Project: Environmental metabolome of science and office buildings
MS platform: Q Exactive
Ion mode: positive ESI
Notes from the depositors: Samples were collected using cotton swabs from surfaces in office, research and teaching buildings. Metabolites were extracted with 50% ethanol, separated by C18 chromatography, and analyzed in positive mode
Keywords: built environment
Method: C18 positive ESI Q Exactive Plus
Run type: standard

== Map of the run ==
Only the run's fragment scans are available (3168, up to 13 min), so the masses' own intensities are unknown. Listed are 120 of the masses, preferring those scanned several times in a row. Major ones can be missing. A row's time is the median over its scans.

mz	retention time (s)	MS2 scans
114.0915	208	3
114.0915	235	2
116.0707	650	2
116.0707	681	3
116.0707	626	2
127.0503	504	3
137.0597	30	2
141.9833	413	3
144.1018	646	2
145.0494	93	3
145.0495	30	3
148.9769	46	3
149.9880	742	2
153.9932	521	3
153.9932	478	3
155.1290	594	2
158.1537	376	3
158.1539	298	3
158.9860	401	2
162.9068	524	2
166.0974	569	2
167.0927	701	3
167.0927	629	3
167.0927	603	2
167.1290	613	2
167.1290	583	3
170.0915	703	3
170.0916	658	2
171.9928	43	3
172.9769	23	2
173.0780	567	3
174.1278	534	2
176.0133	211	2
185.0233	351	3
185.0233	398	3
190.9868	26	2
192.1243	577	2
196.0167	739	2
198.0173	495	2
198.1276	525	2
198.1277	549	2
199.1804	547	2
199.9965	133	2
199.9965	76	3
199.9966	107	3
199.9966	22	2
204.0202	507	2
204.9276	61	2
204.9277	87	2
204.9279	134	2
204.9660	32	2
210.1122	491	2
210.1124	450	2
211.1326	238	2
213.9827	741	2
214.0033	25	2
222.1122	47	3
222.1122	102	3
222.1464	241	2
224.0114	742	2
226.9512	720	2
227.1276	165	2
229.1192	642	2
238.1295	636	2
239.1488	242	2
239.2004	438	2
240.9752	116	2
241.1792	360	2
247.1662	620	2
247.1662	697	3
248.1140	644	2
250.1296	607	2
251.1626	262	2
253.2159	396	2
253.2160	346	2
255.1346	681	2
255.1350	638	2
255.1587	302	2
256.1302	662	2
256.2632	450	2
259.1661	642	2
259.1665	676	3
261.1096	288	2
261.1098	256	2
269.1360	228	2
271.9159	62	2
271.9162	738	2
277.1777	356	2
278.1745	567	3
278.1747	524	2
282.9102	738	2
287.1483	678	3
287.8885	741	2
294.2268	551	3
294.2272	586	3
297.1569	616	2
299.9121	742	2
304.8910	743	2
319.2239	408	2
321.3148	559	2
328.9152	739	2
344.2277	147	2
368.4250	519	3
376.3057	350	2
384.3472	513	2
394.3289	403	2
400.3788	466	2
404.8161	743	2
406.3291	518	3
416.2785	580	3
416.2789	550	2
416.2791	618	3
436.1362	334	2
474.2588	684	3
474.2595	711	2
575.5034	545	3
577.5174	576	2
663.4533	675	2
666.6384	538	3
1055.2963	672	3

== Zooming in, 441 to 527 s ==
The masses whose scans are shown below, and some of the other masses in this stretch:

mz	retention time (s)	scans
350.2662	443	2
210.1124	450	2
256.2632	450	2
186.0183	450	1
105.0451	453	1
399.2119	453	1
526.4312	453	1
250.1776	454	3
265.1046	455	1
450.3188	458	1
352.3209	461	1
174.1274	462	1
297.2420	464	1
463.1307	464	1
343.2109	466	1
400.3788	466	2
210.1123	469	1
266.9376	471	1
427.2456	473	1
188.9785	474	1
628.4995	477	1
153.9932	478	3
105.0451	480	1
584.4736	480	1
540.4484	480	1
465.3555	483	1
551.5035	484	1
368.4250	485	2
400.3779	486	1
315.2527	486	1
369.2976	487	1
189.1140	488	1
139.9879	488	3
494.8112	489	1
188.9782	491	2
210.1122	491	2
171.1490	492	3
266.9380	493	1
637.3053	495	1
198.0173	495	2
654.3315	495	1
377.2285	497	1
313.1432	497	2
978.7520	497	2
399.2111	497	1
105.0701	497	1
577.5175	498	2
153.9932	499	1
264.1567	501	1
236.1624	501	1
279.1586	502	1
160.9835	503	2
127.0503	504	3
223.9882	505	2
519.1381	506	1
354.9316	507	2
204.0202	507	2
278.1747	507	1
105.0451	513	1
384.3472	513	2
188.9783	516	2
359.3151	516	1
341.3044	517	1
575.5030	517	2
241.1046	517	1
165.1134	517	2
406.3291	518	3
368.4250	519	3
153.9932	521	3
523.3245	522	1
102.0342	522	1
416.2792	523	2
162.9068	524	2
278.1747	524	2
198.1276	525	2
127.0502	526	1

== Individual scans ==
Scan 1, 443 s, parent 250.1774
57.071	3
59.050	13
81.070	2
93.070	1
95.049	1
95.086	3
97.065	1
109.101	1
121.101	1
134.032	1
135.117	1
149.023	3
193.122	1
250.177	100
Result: [M+Na]+ of C13H25NO2; a weak lead is 13-aminotridec-8-enoic acid, NCCCCC=CCCCCCCC(=O)O or something close to it. This ion alone may not settle the call.
Peak formulas, by exact mass: 57.071 C4H9+; 59.050 C3H7O+; 81.070 C6H9+; 93.070 C7H9+; 95.049 C6H7O+; 95.086 C7H11+; 97.065 C6H9O+; 109.101 C8H13+; 121.101 C9H13+; 135.117 C10H15+; 250.177 C13H25NNaO2+ precursor

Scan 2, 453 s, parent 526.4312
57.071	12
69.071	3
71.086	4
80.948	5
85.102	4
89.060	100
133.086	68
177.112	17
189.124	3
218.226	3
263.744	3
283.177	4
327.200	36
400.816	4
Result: Likely formula C27H56O8 ([M+NH4]+, ion C27H60NO8+).
Peak formulas, by exact mass: 57.071 C4H9+; 71.086 C5H11+; 85.102 C6H13+
Ranked candidates for C27H56O8 [M+NH4]+: CCCCCCCCCCCCCOCCOCCOCCOCCOCCOCCOCCO, p=19%; CCCCCCCCCCCC(C)OCCOCCOCCOCCOCCOCCOCCO (in silico), p=10%; not listed, p=71%

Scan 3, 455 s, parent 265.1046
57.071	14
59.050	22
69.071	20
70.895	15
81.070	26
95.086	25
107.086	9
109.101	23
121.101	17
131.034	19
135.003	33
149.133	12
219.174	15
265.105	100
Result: Fragments with one fitting formula: 121.101 C9H13+, 109.101 C8H13+, 107.086 C8H11+, 95.086 C7H11+, 81.070 C6H9+, 69.071 C5H9+, 59.050 C3H7O+, 57.071 C4H9+.

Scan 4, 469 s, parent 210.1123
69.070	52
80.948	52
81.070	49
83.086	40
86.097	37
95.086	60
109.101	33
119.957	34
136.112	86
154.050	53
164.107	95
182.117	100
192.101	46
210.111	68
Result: Likely formula C11H15NO3 ([M+H]+, ion C11H16NO3+).
Peak formulas, by exact mass: 69.070 C5H9+; 81.070 C6H9+; 83.086 C6H11+; 86.097 C5H12N+; 95.086 C7H11+; 109.101 C8H13+; 136.112 C9H14N+ (C2H2O3 lost); 154.050 C7H8NO3+ (C4H8 lost); 164.107 C10H14NO+ (CH2O2 lost); 182.117 C10H16NO2+ (CO lost); 210.111 C11H16NO3+ precursor

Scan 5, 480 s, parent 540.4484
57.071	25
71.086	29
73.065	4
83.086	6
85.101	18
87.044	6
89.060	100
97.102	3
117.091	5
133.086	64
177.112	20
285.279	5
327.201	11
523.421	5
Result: Likely formula C28H58O8 ([M+NH4]+, ion C28H62NO8+). Class: Organooxygen compounds.
Peak formulas, by exact mass: 57.071 C4H9+; 71.086 C5H11+; 73.065 C4H9O+; 83.086 C6H11+; 85.101 C6H13+; 87.044 C4H7O2+; 117.091 C6H13O2+; 285.279 C18H37O2+; 327.201 C14H31O8+; 523.421 C28H59O8+ (NH3 lost)
Ranked candidates for C28H58O8 [M+NH4]+: CCCCCCCCCCCCCCOCCOCCOCCOCCOCCOCCOCCO, p=48%; not listed, p=52%

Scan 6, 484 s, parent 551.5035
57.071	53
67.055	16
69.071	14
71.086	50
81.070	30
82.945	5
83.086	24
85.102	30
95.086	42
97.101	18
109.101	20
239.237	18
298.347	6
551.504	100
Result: The ion is C35H67O4+. Class: Glycerolipids.
Peak formulas, by exact mass: 57.071 C4H9+; 67.055 C5H7+; 69.071 C5H9+; 71.086 C5H11+; 81.070 C6H9+; 83.086 C6H11+; 85.102 C6H13+; 95.086 C7H11+; 97.101 C7H13+; 109.101 C8H13+; 239.237 C16H31O+; 551.504 C35H67O4+ precursor

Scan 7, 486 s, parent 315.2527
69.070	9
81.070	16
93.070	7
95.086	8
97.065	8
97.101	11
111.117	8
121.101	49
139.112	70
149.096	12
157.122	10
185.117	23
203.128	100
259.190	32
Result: Putatively Dibutyl sebacate (C18H34O4, [M+H]+): O(CCCC)C(=O)CCCCCCCCC(=O)OCCCC A positional isomer or stereoisomer could give the same spectrum.
Peak formulas, by exact mass: 69.070 C5H9+; 81.070 C6H9+; 93.070 C7H9+; 95.086 C7H11+; 97.065 C6H9O+; 97.101 C7H13+; 111.117 C8H15+; 121.101 C9H13+; 139.112 C9H15O+; 149.096 C10H13O+; 157.122 C9H17O2+ from *CCCCC(=O)OCCCC; 185.117 C10H17O3+; 203.128 C10H19O4+; 259.190 C14H27O4+ from *OC(=O)CCCCCCCCC(=O)OCCCC

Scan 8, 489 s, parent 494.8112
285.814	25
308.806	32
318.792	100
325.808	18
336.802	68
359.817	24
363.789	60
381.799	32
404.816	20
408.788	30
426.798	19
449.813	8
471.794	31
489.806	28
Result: Likely inorganic or metal-containing ion.

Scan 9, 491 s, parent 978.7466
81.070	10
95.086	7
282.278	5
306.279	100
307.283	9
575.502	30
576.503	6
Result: Best ion formula, uncertain: C57H105NO9P+. A better scan would help confirm this.
Peak formulas, by exact mass: 81.070 C6H9+; 95.086 C7H11+; 306.279 C20H36NO+; 575.502 C37H67O4+
Ranked candidates for C57H104NO9P [M+H]+: CCCCCC=CCC=CCCCCCCCC(=O)NCCOP(=O)(O)OCC(COC(=O)CCCCCCCCCCCCCCC)OC(=O)CCCCCCCC=CCC=CCCCCC, p=29%; CCCCCC=CCC=CCCCCCCCC(=O)NCCOP(=O)(O)OCC(COC(=O)CCCCCCCC=CCC=CCCCCC)OC(=O)CCCCCCCCCCCCCCC, p=16%; not listed, p=55%

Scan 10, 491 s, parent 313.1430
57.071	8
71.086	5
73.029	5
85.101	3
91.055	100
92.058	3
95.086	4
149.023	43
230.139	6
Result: [M+H]+ of C19H20O4; a weak lead is Benzyl butyl phthalate, CCCCOC(=O)c1ccccc1C(=O)OCc1ccccc1 or something close to it. Class: Benzene and substituted derivatives.
Peak formulas, by exact mass: 57.071 C4H9+; 71.086 C5H11+; 73.029 C3H5O2+; 91.055 C7H7+; 149.023 C8H5O3+

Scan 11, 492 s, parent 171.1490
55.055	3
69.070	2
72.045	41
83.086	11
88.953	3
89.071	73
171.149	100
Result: [M+H]+ of C9H18N2O; a weak lead is 3-Cyclohexyl-1,1-dimethylurea, CN(C)C(=O)NC1CCCCC1 or something close to it.
Peak formulas, by exact mass: 55.055 C4H7+; 72.045 C3H6NO+ (C6H13N lost); 83.086 C6H11+ (C3H8N2O lost); 89.071 C3H9N2O+ (C6H10 lost); 171.149 C9H19N2O+ precursor
Ranked candidates for C9H18N2O [M+H]+: 3-Cyclohexyl-1,1-dimethylurea, CN(C)C(=O)NC1CCCCC1, p=44%; not listed, p=56%

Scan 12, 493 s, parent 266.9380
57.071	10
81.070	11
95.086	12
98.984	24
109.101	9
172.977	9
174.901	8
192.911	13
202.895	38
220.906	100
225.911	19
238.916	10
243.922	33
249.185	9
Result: Likely inorganic or metal-containing ion. A better scan would help confirm this.

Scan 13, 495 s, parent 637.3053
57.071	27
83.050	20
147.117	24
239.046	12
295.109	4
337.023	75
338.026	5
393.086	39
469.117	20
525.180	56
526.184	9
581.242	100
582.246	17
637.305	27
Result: Best ion formula, uncertain: C33H51O8P2+.
Peak formulas, by exact mass: 57.071 C4H9+; 83.050 C5H7O+; 147.117 C11H15+; 239.046 C11H12O4P+; 337.023 C11H15O8P2+; 393.086 C15H23O8P2+; 469.117 C21H27O8P2+; 525.180 C25H35O8P2+; 581.242 C29H43O8P2+ (C4H8 lost); 637.305 C33H51O8P2+ precursor
Ranked candidates for C33H50O8P2 [M+H]+: CC(C)(C)c1ccc(OP2(=O)OCC3(CO2)COP(=O)(Oc2ccc(C(C)(C)C)cc2C(C)(C)C)OC3)c(C(C)(C)C)c1, p=47%; not listed, p=53%

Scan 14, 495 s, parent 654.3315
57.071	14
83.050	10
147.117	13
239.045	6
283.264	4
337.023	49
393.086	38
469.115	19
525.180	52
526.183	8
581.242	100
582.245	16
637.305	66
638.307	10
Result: [M+NH4]+ of C33H50O8P2; best candidate, uncertain: CC(C)(C)c1ccc(OP2(=O)OCC3(CO2)COP(=O)(Oc2ccc(C(C)(C)C)cc2C(C)(C)C)OC3)c(C(C)(C)C)c1.
Peak formulas, by exact mass: 57.071 C4H9+; 83.050 C5H7O+; 147.117 C11H15+; 239.045 C4H17O7P2+; 337.023 C11H15O8P2+; 393.086 C15H23O8P2+; 525.180 C25H35O8P2+; 581.242 C29H43O8P2+ (C4H11N lost); 637.305 C33H51O8P2+ (NH3 lost)
Ranked candidates for C33H50O8P2 [M+NH4]+: CC(C)(C)c1ccc(OP2(=O)OCC3(CO2)COP(=O)(Oc2ccc(C(C)(C)C)cc2C(C)(C)C)OC3)c(C(C)(C)C)c1, p=65%; not listed, p=35%

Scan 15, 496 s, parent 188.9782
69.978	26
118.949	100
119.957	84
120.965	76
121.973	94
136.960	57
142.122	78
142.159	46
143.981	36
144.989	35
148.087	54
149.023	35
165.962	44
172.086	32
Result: Likely inorganic or metal-containing ion. A better scan would help confirm this.

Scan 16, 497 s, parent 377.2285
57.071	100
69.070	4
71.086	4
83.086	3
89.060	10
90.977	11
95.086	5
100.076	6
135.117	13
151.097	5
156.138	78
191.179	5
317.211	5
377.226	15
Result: Fragments with one fitting formula: 135.117 C10H15+, 100.076 C5H10NO+, 89.060 C4H9O2+, 57.071 C4H9+. Formula candidates: C17H33N2O7+ 0.29.

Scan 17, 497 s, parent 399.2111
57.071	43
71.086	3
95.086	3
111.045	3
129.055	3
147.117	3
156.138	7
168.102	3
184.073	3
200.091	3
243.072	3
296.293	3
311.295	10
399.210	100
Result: Fragments with one fitting formula: 147.117 C11H15+, 129.055 C6H9O3+, 111.045 C6H7O2+, 95.086 C7H11+, 71.086 C5H11+, 57.071 C4H9+.

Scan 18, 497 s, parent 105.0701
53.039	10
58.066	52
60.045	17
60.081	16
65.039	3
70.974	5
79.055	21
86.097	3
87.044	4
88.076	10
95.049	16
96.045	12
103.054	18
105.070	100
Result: Best ion formula, uncertain: C8H9+.

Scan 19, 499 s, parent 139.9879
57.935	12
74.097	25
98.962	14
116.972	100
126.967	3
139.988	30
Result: Likely inorganic or metal-containing ion. A better scan would help confirm this.

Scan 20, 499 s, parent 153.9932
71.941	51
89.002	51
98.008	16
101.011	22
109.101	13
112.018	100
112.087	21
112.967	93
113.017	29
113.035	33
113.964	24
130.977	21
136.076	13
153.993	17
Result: Not annotated.

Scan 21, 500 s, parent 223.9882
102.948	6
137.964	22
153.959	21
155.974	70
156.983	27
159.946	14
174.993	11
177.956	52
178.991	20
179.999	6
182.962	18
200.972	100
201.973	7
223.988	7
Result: Likely inorganic or metal-containing ion.

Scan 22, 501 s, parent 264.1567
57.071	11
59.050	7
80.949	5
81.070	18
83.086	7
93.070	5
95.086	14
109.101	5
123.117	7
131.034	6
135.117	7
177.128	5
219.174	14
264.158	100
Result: Likely siloxane background ion. A better scan would help confirm this.

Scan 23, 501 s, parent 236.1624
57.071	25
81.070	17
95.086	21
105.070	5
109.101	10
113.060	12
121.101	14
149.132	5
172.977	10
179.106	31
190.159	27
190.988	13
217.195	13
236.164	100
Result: Best ion formula, uncertain: C14H22NO2+.
Peak formulas, by exact mass: 57.071 C4H9+; 81.070 C6H9+; 95.086 C7H11+; 105.070 C8H9+; 109.101 C8H13+; 113.060 C6H9O2+; 121.101 C9H13+; 149.132 C11H17+ (C3H5NO2 lost); 179.106 C11H15O2+ (C3H7N lost); 190.159 C13H20N+ (CH2O2 lost); 236.164 C14H22NO2+ precursor

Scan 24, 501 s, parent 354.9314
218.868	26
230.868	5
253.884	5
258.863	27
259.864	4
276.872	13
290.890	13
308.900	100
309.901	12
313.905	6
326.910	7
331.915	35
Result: Likely inorganic or metal-containing ion.

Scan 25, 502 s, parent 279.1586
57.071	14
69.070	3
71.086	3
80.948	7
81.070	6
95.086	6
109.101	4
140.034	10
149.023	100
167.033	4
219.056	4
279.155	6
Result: [M+H]+ of C16H22O4; a weak lead is Dibutyl phthalate, CCCCOC(=O)c1ccccc1C(=O)OCCCC or something close to it.
Peak formulas, by exact mass: 57.071 C4H9+; 81.070 C6H9+; 95.086 C7H11+; 109.101 C8H13+; 149.023 C8H5O3+

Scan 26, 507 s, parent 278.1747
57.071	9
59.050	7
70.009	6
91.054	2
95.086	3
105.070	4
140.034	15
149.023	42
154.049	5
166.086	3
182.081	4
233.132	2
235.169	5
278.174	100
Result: Likely formula C16H23NO3 ([M+H]+, ion C16H24NO3+).
Peak formulas, by exact mass: 57.071 C4H9+; 59.050 C3H7O+; 91.054 C7H7+; 95.086 C7H11+; 105.070 C8H9+; 140.034 C6H6NO3+; 149.023 C8H5O3+; 154.049 C7H8NO3+; 166.086 C9H12NO2+; 182.081 C9H12NO3+ (C7H12 lost); 235.169 C15H23O2+ (HNCO lost); 278.174 C16H24NO3+ precursor
Ranked candidates for C16H23NO3 [M+H]+: Hypocrellutin A, CC1CC(C)C2c3c(ccn(O)c3=O)OC(C)(C1)C2C, p=6%; CC1CC(C)C2c3c(ccn(O)c3=O)OC(C)C2(C)C1, p=6%; Cordypyridone B, C=CC1(C)CC(C)CC(C)C1c1c(O)ccn(O)c1=O, p=4%; not listed, p=84%

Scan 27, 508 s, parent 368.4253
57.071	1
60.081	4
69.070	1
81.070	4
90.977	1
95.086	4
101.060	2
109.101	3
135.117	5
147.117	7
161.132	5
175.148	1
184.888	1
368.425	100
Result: Formula candidates: C25H54N+ 0.80. Assuming C25H54N+: assigned product ions: 69.070 C5H9+, 60.081 C3H10N+, 57.071 C4H9+.

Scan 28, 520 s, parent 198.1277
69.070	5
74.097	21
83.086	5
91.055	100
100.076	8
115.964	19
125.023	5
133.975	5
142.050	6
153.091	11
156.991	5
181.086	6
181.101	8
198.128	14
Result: The ion is C14H16N+. A better scan would help confirm this.
Peak formulas, by exact mass: 69.070 C5H9+; 83.086 C6H11+; 91.055 C7H7+; 181.101 C14H13+ (NH3 lost); 198.128 C14H16N+ precursor

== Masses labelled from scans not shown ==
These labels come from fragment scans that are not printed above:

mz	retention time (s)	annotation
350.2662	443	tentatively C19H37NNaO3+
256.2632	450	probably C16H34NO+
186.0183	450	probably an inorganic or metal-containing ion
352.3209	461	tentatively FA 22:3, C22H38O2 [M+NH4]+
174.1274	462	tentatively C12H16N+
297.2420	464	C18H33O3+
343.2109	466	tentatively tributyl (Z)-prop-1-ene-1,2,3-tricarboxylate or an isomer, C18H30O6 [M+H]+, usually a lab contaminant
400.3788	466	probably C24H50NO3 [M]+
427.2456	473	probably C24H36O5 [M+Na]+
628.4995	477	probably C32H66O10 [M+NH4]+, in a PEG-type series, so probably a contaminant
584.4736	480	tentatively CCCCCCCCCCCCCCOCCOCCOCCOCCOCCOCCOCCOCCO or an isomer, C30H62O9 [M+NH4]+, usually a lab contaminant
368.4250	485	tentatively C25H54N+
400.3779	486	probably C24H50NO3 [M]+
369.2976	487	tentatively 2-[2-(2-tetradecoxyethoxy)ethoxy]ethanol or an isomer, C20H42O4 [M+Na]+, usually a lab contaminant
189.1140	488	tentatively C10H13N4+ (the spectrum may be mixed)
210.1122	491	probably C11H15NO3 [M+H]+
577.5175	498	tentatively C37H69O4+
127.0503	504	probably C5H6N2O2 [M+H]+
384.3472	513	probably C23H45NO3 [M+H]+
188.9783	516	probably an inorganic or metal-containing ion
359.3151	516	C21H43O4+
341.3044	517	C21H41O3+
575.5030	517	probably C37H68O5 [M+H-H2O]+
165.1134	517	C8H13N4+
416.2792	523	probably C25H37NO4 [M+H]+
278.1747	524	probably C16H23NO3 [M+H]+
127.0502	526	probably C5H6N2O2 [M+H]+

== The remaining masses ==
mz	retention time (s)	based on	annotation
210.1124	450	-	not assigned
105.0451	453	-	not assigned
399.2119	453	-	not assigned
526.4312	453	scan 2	probably C27H56O8 [M+NH4]+
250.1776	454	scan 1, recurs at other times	tentatively 13-aminotridec-8-enoic acid or an isomer, C13H25NO2 [M+Na]+ (perhaps background, or a peak's tail)
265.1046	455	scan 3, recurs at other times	not assigned (perhaps background, or a peak's tail)
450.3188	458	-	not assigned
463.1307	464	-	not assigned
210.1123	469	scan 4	probably C11H15NO3 [M+H]+
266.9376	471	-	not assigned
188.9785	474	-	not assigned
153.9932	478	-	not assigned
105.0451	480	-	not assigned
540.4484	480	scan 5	probably C28H58O8 [M+NH4]+, in a PEG-type series, so probably a contaminant
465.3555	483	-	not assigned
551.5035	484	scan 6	C35H67O4+
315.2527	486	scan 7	putatively Dibutyl sebacate, C18H34O4 [M+H]+, usually a lab contaminant
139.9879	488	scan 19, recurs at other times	probably an inorganic or metal-containing ion (perhaps background, or a peak's tail)
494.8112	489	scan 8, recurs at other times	probably an inorganic or metal-containing ion (perhaps background, or a peak's tail)
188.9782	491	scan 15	probably an inorganic or metal-containing ion
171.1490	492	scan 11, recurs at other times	tentatively 3-Cyclohexyl-1,1-dimethylurea or an isomer, C9H18N2O [M+H]+ (perhaps background, or a peak's tail)
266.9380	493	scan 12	probably an inorganic or metal-containing ion
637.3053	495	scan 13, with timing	probably [M+H]+ of the molecule that gives 654.3315 (C33H50O8P2), usually a lab contaminant
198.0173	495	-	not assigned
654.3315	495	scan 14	tentatively CC(C)(C)c1ccc(OP2(=O)OCC3(CO2)COP(=O)(Oc2ccc(C(C)(C)C)cc2C(C)(C)C)OC3)c(C(C)(C)C)c1, C33H50O8P2 [M+NH4]+, usually a lab contaminant
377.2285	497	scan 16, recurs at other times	not assigned (perhaps background, or a peak's tail)
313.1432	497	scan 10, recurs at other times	tentatively Benzyl butyl phthalate or an isomer, C19H20O4 [M+H]+, usually a lab contaminant (perhaps background, or a peak's tail)
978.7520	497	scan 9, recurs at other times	tentatively C57H105NO9P+ (perhaps background, or a peak's tail)
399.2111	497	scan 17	not assigned
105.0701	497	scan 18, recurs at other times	tentatively C8H9+ (perhaps background, or a peak's tail)
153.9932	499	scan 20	not assigned
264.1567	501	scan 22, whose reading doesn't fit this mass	not assigned
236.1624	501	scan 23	tentatively C14H22NO2+
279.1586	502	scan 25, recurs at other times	tentatively Dibutyl phthalate or an isomer, C16H22O4 [M+H]+, usually a lab contaminant (perhaps background, or a peak's tail)
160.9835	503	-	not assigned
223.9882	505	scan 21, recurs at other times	probably an inorganic or metal-containing ion (perhaps background, or a peak's tail)
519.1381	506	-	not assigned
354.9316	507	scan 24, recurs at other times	probably an inorganic or metal-containing ion (perhaps background, or a peak's tail)
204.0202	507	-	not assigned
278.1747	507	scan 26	probably C16H23NO3 [M+H]+
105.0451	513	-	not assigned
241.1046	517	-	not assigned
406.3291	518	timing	probably [M+Na]+ of the molecule that gives 384.3472 (C23H45NO3)
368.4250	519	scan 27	not assigned
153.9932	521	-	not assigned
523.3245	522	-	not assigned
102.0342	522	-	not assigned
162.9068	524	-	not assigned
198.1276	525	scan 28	probably C14H16N+

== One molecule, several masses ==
- At 495 s, 2 masses probably come from one molecule, tentatively CC(C)(C)c1ccc(OP2(=O)OCC3(CO2)COP(=O)(Oc2ccc(C(C)(C)C)cc2C(C)(C)C)OC3)c(C(C)(C)C)c1 (C33H50O8P2), usually a lab contaminant: 654.3315 [M+NH4]+ and 637.3053 [M+H]+.
- At 513 s, 2 masses probably come from one molecule, C23H45NO3: 384.3472 [M+H]+ and 406.3291 [M+Na]+.